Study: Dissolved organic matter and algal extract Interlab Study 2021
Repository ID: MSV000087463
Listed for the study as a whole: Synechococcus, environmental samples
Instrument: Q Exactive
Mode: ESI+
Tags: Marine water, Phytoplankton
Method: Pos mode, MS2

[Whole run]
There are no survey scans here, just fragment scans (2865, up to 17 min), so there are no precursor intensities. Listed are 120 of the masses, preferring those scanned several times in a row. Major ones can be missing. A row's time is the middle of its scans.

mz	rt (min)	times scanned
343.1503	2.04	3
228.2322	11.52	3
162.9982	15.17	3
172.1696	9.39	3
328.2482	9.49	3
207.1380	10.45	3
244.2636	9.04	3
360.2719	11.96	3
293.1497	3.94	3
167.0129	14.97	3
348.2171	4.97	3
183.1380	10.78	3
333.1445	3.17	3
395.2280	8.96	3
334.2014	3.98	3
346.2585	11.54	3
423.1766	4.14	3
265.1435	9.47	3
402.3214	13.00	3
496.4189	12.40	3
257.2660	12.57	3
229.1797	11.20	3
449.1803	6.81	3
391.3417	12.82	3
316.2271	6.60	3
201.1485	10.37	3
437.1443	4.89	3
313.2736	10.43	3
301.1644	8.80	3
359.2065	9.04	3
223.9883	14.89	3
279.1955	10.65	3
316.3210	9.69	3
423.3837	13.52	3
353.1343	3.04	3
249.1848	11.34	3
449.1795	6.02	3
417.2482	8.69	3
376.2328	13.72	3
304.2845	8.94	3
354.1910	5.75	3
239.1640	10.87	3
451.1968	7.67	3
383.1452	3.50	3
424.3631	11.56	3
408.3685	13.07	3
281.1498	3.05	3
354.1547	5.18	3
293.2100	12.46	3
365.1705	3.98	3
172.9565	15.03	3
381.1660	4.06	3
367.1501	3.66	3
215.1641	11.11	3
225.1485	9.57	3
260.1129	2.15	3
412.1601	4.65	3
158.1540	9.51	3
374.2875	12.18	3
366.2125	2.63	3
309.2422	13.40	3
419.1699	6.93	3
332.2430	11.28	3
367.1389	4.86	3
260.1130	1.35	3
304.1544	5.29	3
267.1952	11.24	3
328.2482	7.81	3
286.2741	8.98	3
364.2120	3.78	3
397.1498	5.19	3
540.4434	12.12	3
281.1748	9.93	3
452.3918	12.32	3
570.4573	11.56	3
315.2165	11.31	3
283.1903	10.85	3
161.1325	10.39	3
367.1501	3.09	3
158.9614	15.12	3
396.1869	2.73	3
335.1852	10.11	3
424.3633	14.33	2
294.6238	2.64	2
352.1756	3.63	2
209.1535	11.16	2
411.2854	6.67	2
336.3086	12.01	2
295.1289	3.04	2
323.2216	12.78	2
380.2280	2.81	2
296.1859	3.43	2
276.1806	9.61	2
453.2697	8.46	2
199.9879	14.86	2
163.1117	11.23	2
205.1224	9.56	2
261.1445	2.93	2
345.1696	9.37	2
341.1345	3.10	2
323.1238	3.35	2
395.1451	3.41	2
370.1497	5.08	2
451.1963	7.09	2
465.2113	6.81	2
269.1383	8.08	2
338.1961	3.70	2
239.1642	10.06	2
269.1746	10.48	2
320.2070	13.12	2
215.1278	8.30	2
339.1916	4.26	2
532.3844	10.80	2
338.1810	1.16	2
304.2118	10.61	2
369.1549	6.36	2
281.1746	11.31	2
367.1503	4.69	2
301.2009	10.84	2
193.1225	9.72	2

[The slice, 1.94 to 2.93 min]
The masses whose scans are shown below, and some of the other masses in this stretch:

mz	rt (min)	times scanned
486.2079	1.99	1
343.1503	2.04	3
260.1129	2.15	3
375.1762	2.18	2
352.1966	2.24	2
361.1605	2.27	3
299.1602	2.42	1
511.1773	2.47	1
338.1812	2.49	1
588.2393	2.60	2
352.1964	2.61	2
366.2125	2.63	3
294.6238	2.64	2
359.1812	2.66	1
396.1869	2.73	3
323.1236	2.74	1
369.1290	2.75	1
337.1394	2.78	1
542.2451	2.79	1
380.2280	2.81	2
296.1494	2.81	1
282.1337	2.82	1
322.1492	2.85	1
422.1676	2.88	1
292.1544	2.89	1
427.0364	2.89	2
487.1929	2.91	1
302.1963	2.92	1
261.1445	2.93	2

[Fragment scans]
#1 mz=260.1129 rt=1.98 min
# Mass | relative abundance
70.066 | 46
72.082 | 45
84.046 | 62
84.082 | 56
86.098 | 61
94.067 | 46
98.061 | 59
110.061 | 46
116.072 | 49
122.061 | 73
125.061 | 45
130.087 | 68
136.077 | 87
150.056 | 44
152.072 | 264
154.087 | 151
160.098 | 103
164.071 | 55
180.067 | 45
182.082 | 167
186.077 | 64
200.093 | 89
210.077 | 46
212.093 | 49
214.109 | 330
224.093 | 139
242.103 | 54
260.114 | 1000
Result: Ion C11H18NO6+, likely [M+H]+ of C11H17NO6; structure open. Estimated probability 0.94. Class: Carboxylic acids and derivatives.
Fragment ions:
260.114: C11H18NO6+ (precursor)
224.093: C11H14NO4+ loss of 2 H2O
214.109: C10H16NO4+ loss of CH2O2
212.093: C10H14NO4+ loss of CH4O2
210.077: C10H12NO4+
200.093: C9H14NO4+ loss of C2H4O2
186.077: C8H12NO4+ loss of C3H6O2
182.082: C9H12NO3+ loss of C2H6O3
180.067: C9H10NO3+
164.071: C9H10NO2+
160.098: C7H14NO3+
154.087: C8H12NO2+
152.072: C8H10NO2+
150.056: C8H8NO2+
136.077: C8H10NO+
130.087: C6H12NO2+
125.061: C7H9O2+
122.061: C7H8NO+
116.072: C5H10NO2+
110.061: C6H8NO+
98.061: C5H8NO+
94.067: C6H8N+
86.098: C5H12N+
84.082: C5H10N+
84.046: C4H6NO+
72.082: C4H10N+
70.066: C4H8N+

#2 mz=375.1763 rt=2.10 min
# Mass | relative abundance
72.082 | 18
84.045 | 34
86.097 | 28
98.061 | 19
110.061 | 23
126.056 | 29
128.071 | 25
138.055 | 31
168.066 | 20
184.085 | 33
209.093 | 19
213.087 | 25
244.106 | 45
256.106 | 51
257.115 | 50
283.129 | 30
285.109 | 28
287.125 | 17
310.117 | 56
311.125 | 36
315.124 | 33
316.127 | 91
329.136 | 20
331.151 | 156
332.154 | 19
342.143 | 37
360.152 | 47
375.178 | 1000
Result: Ion C16H27N2O8+, likely [M+H]+ of C16H26N2O8; structure open. Estimated probability 0.91.
Fragment ions:
375.178: C16H27N2O8+ (precursor)
331.151: C14H23N2O7+ loss of C2H4O
329.136: C14H21N2O7+ loss of C2H6O
287.125: C12H19N2O6+ loss of C4H8O2
257.115: C11H17N2O5+
256.106: C11H16N2O5+•
209.093: C10H13N2O3+
184.085: C8H12N2O3+•
168.066: C8H10NO3+
138.055: C7H8NO2+
128.071: C6H10NO2+
126.056: C6H8NO2+
110.061: C6H8NO+
98.061: C5H8NO+
86.097: C5H12N+
84.045: C4H6NO+
72.082: C4H10N+

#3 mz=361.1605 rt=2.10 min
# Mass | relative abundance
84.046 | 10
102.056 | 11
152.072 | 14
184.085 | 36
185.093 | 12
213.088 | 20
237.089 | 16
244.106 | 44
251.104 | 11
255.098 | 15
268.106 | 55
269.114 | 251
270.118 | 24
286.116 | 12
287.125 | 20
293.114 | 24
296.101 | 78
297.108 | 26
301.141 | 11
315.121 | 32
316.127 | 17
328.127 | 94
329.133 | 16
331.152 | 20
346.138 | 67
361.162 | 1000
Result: Ion C15H25N2O8+, likely [M+H]+ of C15H24N2O8; structure open. Estimated probability 0.97. Class: Carboxylic acids and derivatives.
Fragment ions:
361.162: C15H25N2O8+ (precursor)
331.152: C14H23N2O7+ loss of CH2O
315.121: C13H19N2O7+ loss of C2H6O
301.141: C13H21N2O6+ loss of C2H4O2
287.125: C12H19N2O6+ loss of C3H6O2
269.114: C12H17N2O5+ loss of C3H8O3
268.106: C12H16N2O5+•
251.104: C12H15N2O4+
244.106: C10H16N2O5+•
213.088: C9H13N2O4+
185.093: C8H13N2O3+
184.085: C8H12N2O3+•
152.072: C8H10NO2+
102.056: C4H8NO2+
84.046: C4H6NO+

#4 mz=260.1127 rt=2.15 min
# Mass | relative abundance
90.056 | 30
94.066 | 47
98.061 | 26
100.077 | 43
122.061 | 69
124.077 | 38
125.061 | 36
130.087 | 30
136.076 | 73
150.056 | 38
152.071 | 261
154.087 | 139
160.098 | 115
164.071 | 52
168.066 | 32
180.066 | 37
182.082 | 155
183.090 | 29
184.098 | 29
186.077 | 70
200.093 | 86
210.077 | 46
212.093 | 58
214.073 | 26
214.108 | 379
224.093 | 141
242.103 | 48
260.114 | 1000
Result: Ion C11H18NO6+, likely [M+H]+ of C11H17NO6; structure open. Estimated probability 0.97. Class: Carboxylic acids and derivatives.
Fragment ions:
260.114: C11H18NO6+ (precursor)
242.103: C11H16NO5+ loss of H2O
224.093: C11H14NO4+ loss of 2 H2O
214.108: C10H16NO4+ loss of CH2O2
214.073: C9H12NO5+ loss of C2H6O
212.093: C10H14NO4+ loss of CH4O2
210.077: C10H12NO4+
200.093: C9H14NO4+ loss of C2H4O2
186.077: C8H12NO4+ loss of C3H6O2
184.098: C9H14NO3+ loss of C2H4O3
182.082: C9H12NO3+ loss of C2H6O3
180.066: C9H10NO3+
168.066: C8H10NO3+ loss of C3H8O3
164.071: C9H10NO2+
160.098: C7H14NO3+
154.087: C8H12NO2+
152.071: C8H10NO2+
150.056: C8H8NO2+
136.076: C8H10NO+
130.087: C6H12NO2+
125.061: C7H9O2+
124.077: C7H10NO+
122.061: C7H8NO+
100.077: C5H10NO+
98.061: C5H8NO+
94.066: C6H8N+
90.056: C3H8NO2+

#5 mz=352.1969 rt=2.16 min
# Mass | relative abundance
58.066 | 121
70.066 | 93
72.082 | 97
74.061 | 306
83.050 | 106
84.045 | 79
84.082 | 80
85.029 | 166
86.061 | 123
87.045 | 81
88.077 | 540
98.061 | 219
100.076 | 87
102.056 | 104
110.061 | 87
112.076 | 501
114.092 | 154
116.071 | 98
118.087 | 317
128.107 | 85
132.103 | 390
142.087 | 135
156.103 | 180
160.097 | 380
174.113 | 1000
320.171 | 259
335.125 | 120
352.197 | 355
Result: Ion C15H30NO8+, likely [M+H]+ of C15H29NO8; structure open. Estimated probability 0.97. Class: Organooxygen compounds.
Fragment ions:
352.197: C15H30NO8+ (precursor)
174.113: C8H16NO3+
160.097: C7H14NO3+
156.103: C8H14NO2+
142.087: C7H12NO2+
132.103: C6H14NO2+
128.107: C7H14NO+
118.087: C5H12NO2+
116.071: C5H10NO2+
114.092: C6H12NO+
112.076: C6H10NO+
110.061: C6H8NO+
102.056: C4H8NO2+
100.076: C5H10NO+
98.061: C5H8NO+
88.077: C4H10NO+
87.045: C4H7O2+
86.061: C4H8NO+
85.029: C4H5O2+
84.082: C5H10N+
84.045: C4H6NO+
83.050: C5H7O+
74.061: C3H8NO+
72.082: C4H10N+
70.066: C4H8N+
58.066: C3H8N+

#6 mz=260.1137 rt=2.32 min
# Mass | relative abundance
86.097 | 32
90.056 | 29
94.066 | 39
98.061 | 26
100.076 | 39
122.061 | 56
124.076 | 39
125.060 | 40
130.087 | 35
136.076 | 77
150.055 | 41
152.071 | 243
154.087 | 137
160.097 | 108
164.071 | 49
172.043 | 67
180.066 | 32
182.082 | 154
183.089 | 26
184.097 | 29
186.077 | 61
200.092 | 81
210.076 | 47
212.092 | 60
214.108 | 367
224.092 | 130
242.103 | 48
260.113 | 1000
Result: Ion C11H18NO6+, likely [M+H]+ of C11H17NO6; structure open. Estimated probability 0.97. Class: Carboxylic acids and derivatives.
Fragment ions:
260.113: C11H18NO6+ (precursor)
214.108: C10H16NO4+ loss of CH2O2
212.092: C10H14NO4+ loss of CH4O2
210.076: C10H12NO4+
200.092: C9H14NO4+ loss of C2H4O2
186.077: C8H12NO4+ loss of C3H6O2
184.097: C9H14NO3+ loss of C2H4O3
182.082: C9H12NO3+ loss of C2H6O3
180.066: C9H10NO3+
164.071: C9H10NO2+
160.097: C7H14NO3+
154.087: C8H12NO2+
152.071: C8H10NO2+
150.055: C8H8NO2+
136.076: C8H10NO+
130.087: C6H12NO2+
125.060: C7H9O2+
124.076: C7H10NO+
122.061: C7H8NO+
100.076: C5H10NO+
98.061: C5H8NO+
94.066: C6H8N+
90.056: C3H8NO2+
86.097: C5H12N+

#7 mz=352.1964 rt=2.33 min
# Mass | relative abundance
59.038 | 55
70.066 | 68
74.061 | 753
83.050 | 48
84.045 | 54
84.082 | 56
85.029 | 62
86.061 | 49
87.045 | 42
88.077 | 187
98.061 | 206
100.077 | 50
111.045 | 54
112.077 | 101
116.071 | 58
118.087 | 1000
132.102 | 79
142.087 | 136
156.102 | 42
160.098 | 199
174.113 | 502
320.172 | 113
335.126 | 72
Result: Ion C15H30NO8+, likely [M+H]+ of C15H29NO8; structure open. Estimated probability 0.96.
Fragment ions:
320.172: C14H26NO7+ loss of CH4O
174.113: C8H16NO3+
160.098: C7H14NO3+
156.102: C8H14NO2+
142.087: C7H12NO2+
132.102: C6H14NO2+
118.087: C5H12NO2+
116.071: C5H10NO2+
112.077: C6H10NO+
111.045: C6H7O2+
100.077: C5H10NO+
98.061: C5H8NO+
88.077: C4H10NO+
87.045: C4H7O2+
86.061: C4H8NO+
85.029: C4H5O2+
84.082: C5H10N+
84.045: C4H6NO+
83.050: C5H7O+
74.061: C3H8NO+
70.066: C4H8N+

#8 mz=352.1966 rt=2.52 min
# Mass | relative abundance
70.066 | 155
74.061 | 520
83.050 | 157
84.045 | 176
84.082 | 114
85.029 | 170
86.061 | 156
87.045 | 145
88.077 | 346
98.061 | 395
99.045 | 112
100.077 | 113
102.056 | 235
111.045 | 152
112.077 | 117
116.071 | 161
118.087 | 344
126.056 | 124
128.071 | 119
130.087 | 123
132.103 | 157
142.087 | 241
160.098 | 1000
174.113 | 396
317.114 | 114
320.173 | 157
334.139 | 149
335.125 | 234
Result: Ion C15H30NO8+, likely [M+H]+ of C15H29NO8; structure open. Estimated probability 0.95. Class: Organooxygen compounds.
Fragment ions:
320.173: C14H26NO7+ loss of CH4O
174.113: C8H16NO3+
160.098: C7H14NO3+
142.087: C7H12NO2+
132.103: C6H14NO2+
130.087: C6H12NO2+
128.071: C6H10NO2+
126.056: C6H8NO2+
118.087: C5H12NO2+
116.071: C5H10NO2+
112.077: C6H10NO+
111.045: C6H7O2+
102.056: C4H8NO2+
100.077: C5H10NO+
99.045: C5H7O2+
98.061: C5H8NO+
88.077: C4H10NO+
87.045: C4H7O2+
86.061: C4H8NO+
85.029: C4H5O2+
84.082: C5H10N+
84.045: C4H6NO+
83.050: C5H7O+
74.061: C3H8NO+
70.066: C4H8N+

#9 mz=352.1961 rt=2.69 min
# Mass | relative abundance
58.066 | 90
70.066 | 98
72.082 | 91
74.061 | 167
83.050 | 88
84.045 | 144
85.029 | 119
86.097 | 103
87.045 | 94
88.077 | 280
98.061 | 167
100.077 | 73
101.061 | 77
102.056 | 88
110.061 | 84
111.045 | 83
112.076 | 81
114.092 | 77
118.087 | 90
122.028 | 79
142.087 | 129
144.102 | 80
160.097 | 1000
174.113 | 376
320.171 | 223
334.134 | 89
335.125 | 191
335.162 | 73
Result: Ion C15H30NO8+, likely [M+H]+ of C15H29NO8; structure open. Estimated probability 0.96. Class: Organooxygen compounds.
Fragment ions:
174.113: C8H16NO3+
160.097: C7H14NO3+
144.102: C7H14NO2+
142.087: C7H12NO2+
118.087: C5H12NO2+
114.092: C6H12NO+
112.076: C6H10NO+
111.045: C6H7O2+
110.061: C6H8NO+
102.056: C4H8NO2+
101.061: C5H9O2+
100.077: C5H10NO+
98.061: C5H8NO+
88.077: C4H10NO+
87.045: C4H7O2+
86.097: C5H12N+
85.029: C4H5O2+
84.045: C4H6NO+
83.050: C5H7O+
74.061: C3H8NO+
72.082: C4H10N+
70.066: C4H8N+
58.066: C3H8N+

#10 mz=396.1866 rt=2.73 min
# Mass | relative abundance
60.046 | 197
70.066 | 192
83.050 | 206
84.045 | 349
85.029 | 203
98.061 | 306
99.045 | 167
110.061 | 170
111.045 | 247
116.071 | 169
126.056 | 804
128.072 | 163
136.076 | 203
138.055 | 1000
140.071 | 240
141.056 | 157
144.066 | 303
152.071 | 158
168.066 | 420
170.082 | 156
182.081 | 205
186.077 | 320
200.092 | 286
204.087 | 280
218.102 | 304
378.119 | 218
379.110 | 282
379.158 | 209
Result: Ion C16H30NO10+, likely [M+H]+ of C16H29NO10; structure open. Estimated probability 0.94. Class: Organooxygen compounds.
Fragment ions:
186.077: C8H12NO4+
170.082: C8H12NO3+
168.066: C8H10NO3+
152.071: C8H10NO2+
144.066: C6H10NO3+
141.056: C7H9O3+
140.071: C7H10NO2+
138.055: C7H8NO2+
136.076: C8H10NO+
128.072: C6H10NO2+
126.056: C6H8NO2+
116.071: C5H10NO2+
111.045: C6H7O2+
110.061: C6H8NO+
99.045: C5H7O2+
98.061: C5H8NO+
85.029: C4H5O2+
84.045: C4H6NO+
83.050: C5H7O+
70.066: C4H8N+
60.046: C2H6NO+

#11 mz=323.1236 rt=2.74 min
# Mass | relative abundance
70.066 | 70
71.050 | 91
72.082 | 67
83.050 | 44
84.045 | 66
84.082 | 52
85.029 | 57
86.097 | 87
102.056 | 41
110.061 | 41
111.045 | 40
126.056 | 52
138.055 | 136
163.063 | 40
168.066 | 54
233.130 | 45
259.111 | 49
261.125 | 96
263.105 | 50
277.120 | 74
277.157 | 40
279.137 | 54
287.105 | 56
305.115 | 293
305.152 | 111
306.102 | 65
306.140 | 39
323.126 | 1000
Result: Ion formula probably C15H19N2O6+. Estimated probability 0.90.
Chance of each structure for C15H18N2O6 [M+H]+:
0.09 Dietziamide B, CC=C1NC(=O)C(C(C2=C(O)C(=CC)NC2=O)C(O)CO)=C1O
0.05 O=C(O)C1=NC(C(=O)O)CC(C=CN2CCCCC2C(=O)O)=C1 (in silico)
0.86 something else
Fragment ions:
323.126: C15H19N2O6+ (precursor)
305.115: C15H17N2O5+ loss of H2O
287.105: C15H15N2O4+ loss of 2 H2O
277.120: C14H17N2O4+ loss of CH2O2
263.105: C13H15N2O4+ loss of C2H4O2
261.125: C14H17N2O3+ loss of CH2O3
233.130: C13H17N2O2+ loss of C2H2O4
168.066: C8H10NO3+
138.055: C7H8NO2+
126.056: C6H8NO2+
111.045: C6H7O2+
110.061: C6H8NO+
102.056: C4H8NO2+
86.097: C5H12N+
85.029: C4H5O2+
84.082: C5H10N+
84.045: C4H6NO+
83.050: C5H7O+
72.082: C4H10N+
71.050: C4H7O+
70.066: C4H8N+

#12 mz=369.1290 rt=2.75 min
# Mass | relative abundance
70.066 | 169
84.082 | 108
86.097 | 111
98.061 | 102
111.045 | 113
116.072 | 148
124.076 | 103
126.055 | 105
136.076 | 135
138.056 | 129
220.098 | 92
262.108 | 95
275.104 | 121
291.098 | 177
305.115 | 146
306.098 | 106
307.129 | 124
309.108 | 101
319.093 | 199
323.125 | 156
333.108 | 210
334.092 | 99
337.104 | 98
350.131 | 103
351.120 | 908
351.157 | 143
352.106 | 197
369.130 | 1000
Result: Ion C16H21N2O8+, likely [M+H]+ of C16H20N2O8; structure open.

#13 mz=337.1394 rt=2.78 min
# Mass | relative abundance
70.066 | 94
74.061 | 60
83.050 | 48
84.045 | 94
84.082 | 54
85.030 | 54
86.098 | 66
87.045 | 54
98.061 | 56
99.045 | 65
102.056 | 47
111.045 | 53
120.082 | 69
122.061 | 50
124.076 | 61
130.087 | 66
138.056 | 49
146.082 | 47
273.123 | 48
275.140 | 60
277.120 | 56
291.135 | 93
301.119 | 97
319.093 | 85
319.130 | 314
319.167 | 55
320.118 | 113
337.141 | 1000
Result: Composition C16H21N2O6+; not identified further. Estimated probability 0.97.
Fragment ions:
337.141: C16H21N2O6+ (precursor)
319.130: C16H19N2O5+ loss of H2O
277.120: C14H17N2O4+ loss of C2H4O2
273.123: C12H19NO6+•
146.082: C6H12NO3+
138.056: C7H8NO2+
130.087: C6H12NO2+
124.076: C7H10NO+
122.061: C7H8NO+
120.082: C8H10N+
111.045: C6H7O2+
102.056: C4H8NO2+
99.045: C5H7O2+
98.061: C5H8NO+
87.045: C4H7O2+
86.098: C5H12N+
85.030: C4H5O2+
84.082: C5H10N+
84.045: C4H6NO+
83.050: C5H7O+
74.061: C3H8NO+
70.066: C4H8N+

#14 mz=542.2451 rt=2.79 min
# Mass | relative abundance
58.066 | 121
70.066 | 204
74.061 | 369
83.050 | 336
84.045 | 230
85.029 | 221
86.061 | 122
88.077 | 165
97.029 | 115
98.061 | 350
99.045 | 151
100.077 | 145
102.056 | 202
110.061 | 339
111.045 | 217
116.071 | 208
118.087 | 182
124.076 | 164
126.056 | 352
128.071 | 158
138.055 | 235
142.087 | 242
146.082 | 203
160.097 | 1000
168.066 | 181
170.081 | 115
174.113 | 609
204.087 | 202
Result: Small ions: 174.113 C8H16NO3+, 168.066 C8H10NO3+, 160.097 C7H14NO3+, 146.082 C6H12NO3+, 142.087 C7H12NO2+, 138.055 C7H8NO2+, 128.071 C6H10NO2+, 126.056 C6H8NO2+, 124.076 C7H10NO+, 118.087 C5H12NO2+, 116.071 C5H10NO2+, 111.045 C6H7O2+, 110.061 C6H8NO+, 102.056 C4H8NO2+, 100.077 C5H10NO+, 99.045 C5H7O2+, 98.061 C5H8NO+, 97.029 C5H5O2+, 88.077 C4H10NO+, 86.061 C4H8NO+, 85.029 C4H5O2+, 84.045 C4H6NO+, 83.050 C5H7O+.

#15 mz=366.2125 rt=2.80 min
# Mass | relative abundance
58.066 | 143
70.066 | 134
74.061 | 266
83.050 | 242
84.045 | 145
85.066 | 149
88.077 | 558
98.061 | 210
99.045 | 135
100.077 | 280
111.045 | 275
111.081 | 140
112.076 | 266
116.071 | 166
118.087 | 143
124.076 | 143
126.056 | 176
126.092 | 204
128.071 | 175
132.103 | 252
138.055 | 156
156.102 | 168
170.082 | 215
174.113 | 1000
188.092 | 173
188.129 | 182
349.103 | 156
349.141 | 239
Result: Ion C16H32NO8+, likely [M+H]+ of C16H31NO8; structure open. Estimated probability 0.96. Class: Organooxygen compounds.
Fragment ions:
188.129: C9H18NO3+
188.092: C8H14NO4+
174.113: C8H16NO3+
170.082: C8H12NO3+
156.102: C8H14NO2+
138.055: C7H8NO2+
132.103: C6H14NO2+
128.071: C6H10NO2+
126.092: C7H12NO+
126.056: C6H8NO2+
124.076: C7H10NO+
118.087: C5H12NO2+
116.071: C5H10NO2+
112.076: C6H10NO+
111.081: C7H11O+
111.045: C6H7O2+
100.077: C5H10NO+
99.045: C5H7O2+
98.061: C5H8NO+
88.077: C4H10NO+
85.066: C5H9O+
84.045: C4H6NO+
83.050: C5H7O+
74.061: C3H8NO+
70.066: C4H8N+
58.066: C3H8N+

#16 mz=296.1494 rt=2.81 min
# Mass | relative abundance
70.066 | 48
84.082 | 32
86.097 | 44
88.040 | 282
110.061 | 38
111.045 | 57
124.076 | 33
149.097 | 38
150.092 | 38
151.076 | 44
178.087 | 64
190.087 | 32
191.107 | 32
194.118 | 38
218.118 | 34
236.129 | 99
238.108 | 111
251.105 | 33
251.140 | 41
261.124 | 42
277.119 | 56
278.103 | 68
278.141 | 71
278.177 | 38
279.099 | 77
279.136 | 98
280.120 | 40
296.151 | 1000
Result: Ion formula probably C15H22NO5+. Estimated probability 0.80.
Fragment ions:
296.151: C15H22NO5+ (precursor)
280.120: C14H18NO5+ loss of CH4
278.141: C15H20NO4+ loss of H2O
238.108: C12H16NO4+ loss of C3H6O
236.129: C13H18NO3+ loss of C2H4O2
191.107: C12H15O2+
190.087: C11H12NO2+
178.087: C10H12NO2+
151.076: C9H11O2+
150.092: C9H12NO+
149.097: C10H13O+
124.076: C7H10NO+
111.045: C6H7O2+
110.061: C6H8NO+
88.040: C3H6NO2+
86.097: C5H12N+
84.082: C5H10N+
70.066: C4H8N+

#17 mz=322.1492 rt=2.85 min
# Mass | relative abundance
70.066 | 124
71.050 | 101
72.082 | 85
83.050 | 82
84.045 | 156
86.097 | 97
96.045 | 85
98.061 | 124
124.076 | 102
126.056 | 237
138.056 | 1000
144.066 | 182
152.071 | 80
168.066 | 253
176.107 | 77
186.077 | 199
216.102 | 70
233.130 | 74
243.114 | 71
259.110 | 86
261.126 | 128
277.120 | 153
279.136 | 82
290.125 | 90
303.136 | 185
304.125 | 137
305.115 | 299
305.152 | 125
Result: Ion C13H24NO8+, likely [M+H]+ of C13H23NO8; structure open. Estimated probability 0.88. Class: Organooxygen compounds.
Fragment ions:
290.125: C12H20NO7+ loss of CH4O
186.077: C8H12NO4+
168.066: C8H10NO3+
152.071: C8H10NO2+
144.066: C6H10NO3+
138.056: C7H8NO2+
126.056: C6H8NO2+
124.076: C7H10NO+
98.061: C5H8NO+
96.045: C5H6NO+
86.097: C5H12N+
84.045: C4H6NO+
83.050: C5H7O+
72.082: C4H10N+
71.050: C4H7O+
70.066: C4H8N+

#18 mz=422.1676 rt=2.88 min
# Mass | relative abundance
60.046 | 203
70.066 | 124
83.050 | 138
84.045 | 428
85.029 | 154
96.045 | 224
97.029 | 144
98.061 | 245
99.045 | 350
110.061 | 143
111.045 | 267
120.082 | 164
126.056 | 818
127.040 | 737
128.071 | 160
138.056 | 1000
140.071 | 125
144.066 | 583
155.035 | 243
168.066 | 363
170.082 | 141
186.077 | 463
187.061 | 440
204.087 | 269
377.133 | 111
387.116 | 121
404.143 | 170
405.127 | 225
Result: Composition C17H28NO11+; not identified further. Estimated probability 1.00. Class: Organooxygen compounds.
Fragment ions:
377.133: C15H23NO10+•
187.061: C8H11O5+
186.077: C8H12NO4+
170.082: C8H12NO3+
168.066: C8H10NO3+
155.035: C7H7O4+
144.066: C6H10NO3+
140.071: C7H10NO2+
138.056: C7H8NO2+
128.071: C6H10NO2+
127.040: C6H7O3+
126.056: C6H8NO2+
120.082: C8H10N+
111.045: C6H7O2+
110.061: C6H8NO+
99.045: C5H7O2+
98.061: C5H8NO+
97.029: C5H5O2+
96.045: C5H6NO+
85.029: C4H5O2+
84.045: C4H6NO+
83.050: C5H7O+
70.066: C4H8N+
60.046: C2H6NO+

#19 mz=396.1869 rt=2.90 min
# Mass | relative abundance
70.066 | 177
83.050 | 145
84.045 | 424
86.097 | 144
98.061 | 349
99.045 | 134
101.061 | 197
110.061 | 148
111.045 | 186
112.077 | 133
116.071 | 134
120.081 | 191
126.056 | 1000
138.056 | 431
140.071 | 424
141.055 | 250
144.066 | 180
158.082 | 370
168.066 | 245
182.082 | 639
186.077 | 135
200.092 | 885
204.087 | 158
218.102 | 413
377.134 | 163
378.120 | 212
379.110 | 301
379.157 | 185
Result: Ion C16H30NO10+, likely [M+H]+ of C16H29NO10; structure open. Estimated probability 0.93. Class: Organooxygen compounds.
Fragment ions:
204.087: C8H14NO5+
200.092: C9H14NO4+
186.077: C8H12NO4+
182.082: C9H12NO3+
168.066: C8H10NO3+
158.082: C7H12NO3+
144.066: C6H10NO3+
141.055: C7H9O3+
140.071: C7H10NO2+
138.056: C7H8NO2+
126.056: C6H8NO2+
120.081: C8H10N+
116.071: C5H10NO2+
112.077: C6H10NO+
111.045: C6H7O2+
110.061: C6H8NO+
101.061: C5H9O2+
99.045: C5H7O2+
98.061: C5H8NO+
86.097: C5H12N+
84.045: C4H6NO+
83.050: C5H7O+
70.066: C4H8N+

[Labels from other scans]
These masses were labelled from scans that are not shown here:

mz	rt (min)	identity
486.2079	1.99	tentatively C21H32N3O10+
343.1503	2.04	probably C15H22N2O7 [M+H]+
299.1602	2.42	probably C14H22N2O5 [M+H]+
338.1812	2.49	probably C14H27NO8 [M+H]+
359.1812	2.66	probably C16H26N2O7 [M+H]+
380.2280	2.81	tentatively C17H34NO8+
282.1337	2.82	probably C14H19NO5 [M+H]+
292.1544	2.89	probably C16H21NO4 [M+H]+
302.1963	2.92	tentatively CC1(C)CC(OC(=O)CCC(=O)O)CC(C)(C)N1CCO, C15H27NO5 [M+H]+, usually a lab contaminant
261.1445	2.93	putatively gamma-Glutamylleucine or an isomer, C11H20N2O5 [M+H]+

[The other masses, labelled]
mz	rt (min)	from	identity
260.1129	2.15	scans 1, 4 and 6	probably C11H17NO6 [M+H]+
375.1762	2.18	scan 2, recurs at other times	probably C16H26N2O8 [M+H]+ (perhaps background, or a peak's tail)
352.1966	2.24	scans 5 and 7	probably C15H29NO8 [M+H]+
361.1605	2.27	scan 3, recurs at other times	probably C15H24N2O8 [M+H]+ (perhaps background, or a peak's tail)
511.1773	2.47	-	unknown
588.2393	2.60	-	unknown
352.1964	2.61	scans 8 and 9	probably C15H29NO8 [M+H]+
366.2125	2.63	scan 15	probably C16H31NO8 [M+H]+
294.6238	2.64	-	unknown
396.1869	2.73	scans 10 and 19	probably C16H29NO10 [M+H]+
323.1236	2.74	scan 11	tentatively C15H19N2O6+
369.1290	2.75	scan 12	probably C16H20N2O8 [M+H]+
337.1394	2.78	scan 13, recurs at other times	C16H21N2O6+ (perhaps background, or a peak's tail)
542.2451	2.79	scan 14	unknown
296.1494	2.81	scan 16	tentatively C15H22NO5+
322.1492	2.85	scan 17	probably C13H23NO8 [M+H]+
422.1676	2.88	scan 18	C17H28NO11+
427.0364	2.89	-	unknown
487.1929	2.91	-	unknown